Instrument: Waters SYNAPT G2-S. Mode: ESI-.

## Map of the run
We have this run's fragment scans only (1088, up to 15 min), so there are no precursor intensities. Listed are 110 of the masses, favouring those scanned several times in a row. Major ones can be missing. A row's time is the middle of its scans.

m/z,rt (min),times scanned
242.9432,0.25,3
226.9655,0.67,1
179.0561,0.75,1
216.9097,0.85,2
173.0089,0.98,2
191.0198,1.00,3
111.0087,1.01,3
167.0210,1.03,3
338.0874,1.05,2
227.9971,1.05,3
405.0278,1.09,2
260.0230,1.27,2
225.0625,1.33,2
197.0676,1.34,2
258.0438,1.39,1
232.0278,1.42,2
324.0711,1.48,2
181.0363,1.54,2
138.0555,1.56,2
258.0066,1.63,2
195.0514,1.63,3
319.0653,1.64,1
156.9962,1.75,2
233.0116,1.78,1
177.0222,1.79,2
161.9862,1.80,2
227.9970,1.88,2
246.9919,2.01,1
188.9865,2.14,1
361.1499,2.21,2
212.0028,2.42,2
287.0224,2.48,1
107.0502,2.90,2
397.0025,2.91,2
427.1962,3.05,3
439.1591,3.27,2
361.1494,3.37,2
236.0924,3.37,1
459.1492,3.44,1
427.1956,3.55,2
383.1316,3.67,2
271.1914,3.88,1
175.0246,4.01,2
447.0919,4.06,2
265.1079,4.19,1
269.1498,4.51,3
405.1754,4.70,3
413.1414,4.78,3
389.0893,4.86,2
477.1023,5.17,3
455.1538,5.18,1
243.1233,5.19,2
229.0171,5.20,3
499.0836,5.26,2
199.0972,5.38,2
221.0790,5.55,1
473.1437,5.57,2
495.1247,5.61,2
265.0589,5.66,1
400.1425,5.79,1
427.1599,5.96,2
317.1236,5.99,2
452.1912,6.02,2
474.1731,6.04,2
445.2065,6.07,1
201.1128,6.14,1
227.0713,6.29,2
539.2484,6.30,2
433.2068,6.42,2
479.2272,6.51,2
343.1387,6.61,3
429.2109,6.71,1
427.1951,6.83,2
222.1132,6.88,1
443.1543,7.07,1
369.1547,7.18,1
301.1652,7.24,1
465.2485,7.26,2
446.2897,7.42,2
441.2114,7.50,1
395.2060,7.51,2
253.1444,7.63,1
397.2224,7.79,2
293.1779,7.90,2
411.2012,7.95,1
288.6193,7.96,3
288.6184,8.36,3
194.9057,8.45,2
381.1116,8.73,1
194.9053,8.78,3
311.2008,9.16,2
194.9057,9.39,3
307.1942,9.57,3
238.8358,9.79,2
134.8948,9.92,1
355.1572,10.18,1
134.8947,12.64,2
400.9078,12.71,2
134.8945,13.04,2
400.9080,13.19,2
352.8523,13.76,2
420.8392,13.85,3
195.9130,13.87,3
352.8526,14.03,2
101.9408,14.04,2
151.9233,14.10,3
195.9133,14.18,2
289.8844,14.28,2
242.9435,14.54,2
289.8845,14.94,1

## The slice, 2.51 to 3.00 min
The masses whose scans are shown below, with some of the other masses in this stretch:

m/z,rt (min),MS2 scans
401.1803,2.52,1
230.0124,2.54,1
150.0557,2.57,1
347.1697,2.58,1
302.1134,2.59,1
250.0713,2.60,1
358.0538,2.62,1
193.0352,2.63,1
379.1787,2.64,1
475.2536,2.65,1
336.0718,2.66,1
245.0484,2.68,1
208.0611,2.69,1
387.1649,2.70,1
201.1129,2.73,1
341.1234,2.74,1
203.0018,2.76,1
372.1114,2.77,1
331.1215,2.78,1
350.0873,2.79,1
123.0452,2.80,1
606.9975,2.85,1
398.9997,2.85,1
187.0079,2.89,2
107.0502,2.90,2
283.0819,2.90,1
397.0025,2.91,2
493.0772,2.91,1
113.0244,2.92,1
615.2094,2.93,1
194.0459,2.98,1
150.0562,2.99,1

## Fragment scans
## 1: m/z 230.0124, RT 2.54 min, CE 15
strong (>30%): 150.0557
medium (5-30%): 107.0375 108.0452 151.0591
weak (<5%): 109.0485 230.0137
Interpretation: Ion formula C8H8NO5S-; adduct and structure open. Estimated probability 1.00.
Fragment ions: m/z 108.0452 C6H6NO- loss of C2H2O4S; m/z 150.0557 C8H8NO2- loss of SO3; m/z 230.0137 C8H8NO5S- (precursor)

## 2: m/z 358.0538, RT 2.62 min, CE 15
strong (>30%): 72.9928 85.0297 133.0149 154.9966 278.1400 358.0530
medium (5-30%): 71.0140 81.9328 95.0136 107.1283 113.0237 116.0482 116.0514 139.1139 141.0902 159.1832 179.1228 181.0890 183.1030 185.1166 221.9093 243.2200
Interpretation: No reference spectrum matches. No confident formula.

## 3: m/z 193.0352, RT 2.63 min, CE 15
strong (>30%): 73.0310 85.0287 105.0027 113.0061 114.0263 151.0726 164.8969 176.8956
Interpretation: Ion formula probably C6H9O7-. Some main peaks are unassigned, so the spectrum may be mixed.

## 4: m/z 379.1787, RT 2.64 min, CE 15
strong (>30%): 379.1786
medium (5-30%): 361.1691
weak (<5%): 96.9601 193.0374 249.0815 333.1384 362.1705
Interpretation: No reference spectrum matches. Formula candidates: C17H31O7S-, score 0.31. Precursor loses H2O to 361.1691, C2H6O to 333.1384.

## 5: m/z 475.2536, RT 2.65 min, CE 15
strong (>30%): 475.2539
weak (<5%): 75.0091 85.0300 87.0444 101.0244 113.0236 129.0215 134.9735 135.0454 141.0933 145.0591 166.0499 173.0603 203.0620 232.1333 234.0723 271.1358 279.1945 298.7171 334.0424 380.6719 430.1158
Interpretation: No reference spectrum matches. No confident formula.

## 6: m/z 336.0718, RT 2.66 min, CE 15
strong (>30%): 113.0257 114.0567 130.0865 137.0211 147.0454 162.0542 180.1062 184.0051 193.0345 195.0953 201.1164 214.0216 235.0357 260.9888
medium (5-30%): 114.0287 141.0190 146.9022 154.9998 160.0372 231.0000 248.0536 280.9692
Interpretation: Ion formula probably C15H14NO8-.

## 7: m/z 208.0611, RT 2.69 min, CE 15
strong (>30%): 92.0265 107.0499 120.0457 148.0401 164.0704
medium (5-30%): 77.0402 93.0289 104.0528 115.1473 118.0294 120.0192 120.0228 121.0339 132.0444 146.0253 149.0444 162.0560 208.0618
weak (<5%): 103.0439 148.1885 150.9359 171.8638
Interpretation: Ion formula C10H10NO4-; adduct and structure open. Estimated probability 1.00. Class: Carboxylic acids and derivatives.
Fragment ions: m/z 77.0402 C6H5- loss of C4H5NO4; m/z 107.0499 C7H7O- loss of C3H3NO3; m/z 118.0294 C7H4NO- loss of C3H6O3; m/z 120.0457 C7H6NO- loss of C3H4O3; m/z 132.0444 C8H6NO- loss of C2H4O3; m/z 148.0401 C8H6NO2- loss of C2H4O2; m/z 162.0560 C9H8NO2- loss of CH2O2; m/z 208.0618 C10H10NO4- (precursor)

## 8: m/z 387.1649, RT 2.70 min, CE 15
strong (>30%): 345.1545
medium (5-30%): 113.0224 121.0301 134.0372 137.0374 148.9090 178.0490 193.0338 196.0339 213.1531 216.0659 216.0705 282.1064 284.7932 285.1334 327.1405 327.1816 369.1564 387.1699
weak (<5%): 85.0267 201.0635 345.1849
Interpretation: C18H27O9-; most likely C18H28O9 as [M-H]-. No structure assigned. This scan alone may not settle the call. Estimated probability 0.86.
Fragment ions: m/z 121.0301 C7H5O2-; m/z 201.0635 C5H13O8- loss of C13H14O; m/z 285.1334 C14H21O6- loss of C4H6O3; m/z 345.1545 C16H25O8- loss of C2H2O; m/z 369.1564 C18H25O8- loss of H2O; m/z 387.1699 C18H27O9- (precursor)

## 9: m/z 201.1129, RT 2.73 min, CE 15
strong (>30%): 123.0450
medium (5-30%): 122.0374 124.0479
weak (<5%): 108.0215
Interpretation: Ion formula C10H17O4-; adduct and structure open. Estimated probability 0.97.
Fragment ions: m/z 123.0450 C7H7O2-

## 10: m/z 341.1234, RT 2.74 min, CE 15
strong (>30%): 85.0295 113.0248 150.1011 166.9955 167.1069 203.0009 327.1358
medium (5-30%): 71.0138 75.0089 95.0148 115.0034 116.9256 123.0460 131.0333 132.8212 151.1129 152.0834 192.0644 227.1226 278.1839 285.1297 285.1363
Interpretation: Ion formula probably C16H21O8-. Estimated probability 0.81.
Fragment ions: m/z 71.0138 C3H3O2-; m/z 75.0089 C2H3O3-; m/z 85.0295 C4H5O2-; m/z 95.0148 C5H3O2-; m/z 113.0248 C5H5O3-; m/z 115.0034 C4H3O4-; m/z 123.0460 C7H7O2-; m/z 151.1129 C10H15O- loss of C6H6O7; m/z 167.1069 C10H15O2- loss of C6H6O6; m/z 285.1363 C14H21O6- loss of C2O2

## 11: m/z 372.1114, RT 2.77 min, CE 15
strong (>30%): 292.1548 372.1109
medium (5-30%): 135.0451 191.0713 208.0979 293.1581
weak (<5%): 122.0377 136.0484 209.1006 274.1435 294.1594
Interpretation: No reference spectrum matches. Formula candidates: C16H22NO7S-, score 0.53. The first would be C16H23NO7S as [M-H]-. Assuming C16H22NO7S-: fragment formulas: 292.1548 C16H22NO4-, 208.0979 C11H14NO3-, 191.0713 C11H11O3-, 135.0451 C8H7O2-. Precursor loses SO3 to 292.1548.

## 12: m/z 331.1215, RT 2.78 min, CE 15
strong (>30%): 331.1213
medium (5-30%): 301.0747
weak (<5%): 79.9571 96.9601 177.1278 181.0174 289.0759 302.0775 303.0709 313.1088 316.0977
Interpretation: Ion formula probably C15H23O6S-. Estimated probability 0.69.
Fragment ions: m/z 96.9601 HO4S-; m/z 177.1278 C12H17O- loss of C3H6O5S; m/z 181.0174 C5H9O5S- loss of C10H14O; m/z 289.0759 C12H17O6S- loss of C3H6; m/z 301.0747 C13H17O6S- loss of C2H6; m/z 331.1213 C15H23O6S- (precursor)

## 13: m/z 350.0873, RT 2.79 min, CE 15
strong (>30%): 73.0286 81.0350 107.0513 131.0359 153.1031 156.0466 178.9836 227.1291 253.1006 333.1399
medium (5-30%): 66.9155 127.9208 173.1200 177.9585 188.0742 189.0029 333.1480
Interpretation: Ion formula probably C16H16NO8-. This scan alone may not settle the call. Estimated probability 0.82.
Fragment ions: m/z 73.0286 C3H5O2-; m/z 81.0350 C5H5O-; m/z 107.0513 C7H7O-; m/z 131.0359 C5H7O4-; m/z 156.0466 C10H6NO- loss of C6H10O7; m/z 178.9836 C4H3O8- loss of C12H13N; m/z 189.0029 C6H5O7- loss of C10H11NO
Chance of each structure for C16H17NO8 [M-H]-: Cc1cc(=O)c2ccccc2n1OC1OC(C(=O)O)C(O)C(O)C1O, p=0.05; Indolylacetylglucuronide, O=C(Cc1c[nH]c2ccccc12)OC1OC(C(=O)O)C(O)C(O)C1O, p=0.04; O=C(O)C1OC(OC2C(=NO)C=Cc3ccccc32)C(O)C(O)C1O, p=0.03; other, p=0.88

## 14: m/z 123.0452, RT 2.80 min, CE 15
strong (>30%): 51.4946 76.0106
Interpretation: Ion formula C7H7O2-; adduct and structure open. This scan alone may not settle the call. Some main peaks are unassigned, so the spectrum may be mixed.

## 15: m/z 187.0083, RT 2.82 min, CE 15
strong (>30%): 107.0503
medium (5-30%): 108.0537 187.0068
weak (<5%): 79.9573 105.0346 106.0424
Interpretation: Likely p-Cresol sulfate, Cc1ccc(OS(=O)(=O)O)cc1 (C7H8O4S, [M-H]-). Estimated probability 0.72. Class: Organic sulfuric acids and derivatives.
Fragment ions: m/z 107.0503 C7H7O- (*Oc1ccc(C)cc1); m/z 187.0068 C7H7O4S- (precursor)
Chance of each structure for C7H8O4S [M-H]-: p-Cresol sulfate, Cc1ccc(OS(=O)(=O)O)cc1, p=0.72; o-cresol sulfate, Cc1ccccc1OS(=O)(=O)O, p=0.05; other, p=0.23

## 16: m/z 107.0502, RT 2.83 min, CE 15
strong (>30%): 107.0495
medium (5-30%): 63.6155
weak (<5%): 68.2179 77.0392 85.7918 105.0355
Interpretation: Ion formula C7H7O-; adduct and structure open. This scan alone may not settle the call.

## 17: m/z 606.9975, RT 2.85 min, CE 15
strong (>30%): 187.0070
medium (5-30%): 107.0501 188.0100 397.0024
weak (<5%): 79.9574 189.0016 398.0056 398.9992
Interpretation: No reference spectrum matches. Formula candidates: C13H21O23P2-, score 0.32.

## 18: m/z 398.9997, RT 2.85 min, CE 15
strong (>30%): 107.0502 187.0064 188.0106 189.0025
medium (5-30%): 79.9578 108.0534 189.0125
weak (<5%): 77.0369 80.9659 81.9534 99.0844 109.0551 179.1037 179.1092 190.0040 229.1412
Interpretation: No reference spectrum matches. Formula candidates: C10H13N2O11P2-, score 0.38; C10H11N2O13S-, score 0.10.

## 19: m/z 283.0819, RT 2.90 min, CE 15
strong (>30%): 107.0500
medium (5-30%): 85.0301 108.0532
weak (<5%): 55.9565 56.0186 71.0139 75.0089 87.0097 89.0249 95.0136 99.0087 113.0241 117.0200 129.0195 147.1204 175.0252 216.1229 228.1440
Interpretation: C13H16O7, [M-H]-: P-cresol glucuronide or an isomer (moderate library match). C1(O)C(C(=O)O)OC(Oc2ccc(C)cc2)C(O)C1O. Compound class: Organic oxygen compounds / Organooxygen compounds.
Fragment ions: m/z 71.0139 C3H3O2-; m/z 75.0089 C2H3O3-; m/z 85.0301 C4H5O2- loss of C9H10O5; m/z 87.0097 C3H3O3- loss of C10H12O4; m/z 89.0249 C3H5O3- loss of C10H10O4; m/z 95.0136 C5H3O2- loss of C8H12O5; m/z 99.0087 C4H3O3- loss of C9H12O4; m/z 107.0500 C7H7O- loss of C6H8O6; m/z 113.0241 C5H5O3- loss of C8H10O4; m/z 117.0200 C4H5O4- loss of C9H10O3; m/z 129.0195 C5H5O4- loss of C8H10O3; m/z 175.0252 C6H7O6- loss of C7H8O

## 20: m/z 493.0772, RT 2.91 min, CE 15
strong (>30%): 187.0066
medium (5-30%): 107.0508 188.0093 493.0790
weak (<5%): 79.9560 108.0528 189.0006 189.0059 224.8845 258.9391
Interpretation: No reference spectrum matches. Formula candidates: C17H21N2O13S-, score 0.12.

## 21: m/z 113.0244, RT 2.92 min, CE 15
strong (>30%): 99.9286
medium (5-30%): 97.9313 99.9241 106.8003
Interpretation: Ion formula probably C5H5O3-. Some main peaks are unassigned, so the spectrum may be mixed.

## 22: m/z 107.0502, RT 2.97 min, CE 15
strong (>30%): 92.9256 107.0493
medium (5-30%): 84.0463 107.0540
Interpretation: Ion formula C7H7O-; adduct and structure open. May be an in-source fragment.

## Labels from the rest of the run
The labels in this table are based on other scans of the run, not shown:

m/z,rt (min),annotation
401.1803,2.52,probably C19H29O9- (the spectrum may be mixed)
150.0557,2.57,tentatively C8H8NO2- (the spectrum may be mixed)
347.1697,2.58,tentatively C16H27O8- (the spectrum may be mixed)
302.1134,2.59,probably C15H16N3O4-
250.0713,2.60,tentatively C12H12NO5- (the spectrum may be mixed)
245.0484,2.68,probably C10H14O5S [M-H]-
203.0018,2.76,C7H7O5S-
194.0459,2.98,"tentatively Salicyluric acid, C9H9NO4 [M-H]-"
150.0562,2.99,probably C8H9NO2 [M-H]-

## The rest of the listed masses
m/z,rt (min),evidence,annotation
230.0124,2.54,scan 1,C8H8NO5S-
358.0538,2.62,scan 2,unknown
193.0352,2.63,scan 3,tentatively C6H9O7- (the spectrum may be mixed)
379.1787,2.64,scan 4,unknown
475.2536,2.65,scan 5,unknown
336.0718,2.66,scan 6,tentatively C15H14NO8-
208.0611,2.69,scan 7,C10H10NO4-
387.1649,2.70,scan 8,probably C18H28O9 [M-H]-
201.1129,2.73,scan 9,C10H17O4-
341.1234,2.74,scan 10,tentatively C16H21O8-
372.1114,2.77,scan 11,unknown
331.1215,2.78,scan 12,tentatively C15H23O6S-
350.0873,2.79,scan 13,tentatively C16H16NO8-
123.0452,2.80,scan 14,probably C7H7O2- (the spectrum may be mixed)
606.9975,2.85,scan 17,unknown
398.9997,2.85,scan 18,unknown
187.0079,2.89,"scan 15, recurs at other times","likely p-Cresol sulfate, C7H8O4S [M-H]- (perhaps background, or a peak's tail)"
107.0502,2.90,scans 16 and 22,probably C7H7O-
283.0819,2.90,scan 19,"tentatively P-cresol glucuronide or an isomer, C13H16O7 [M-H]-"
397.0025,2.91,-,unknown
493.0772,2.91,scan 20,unknown
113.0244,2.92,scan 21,tentatively C5H5O3- (the spectrum may be mixed)
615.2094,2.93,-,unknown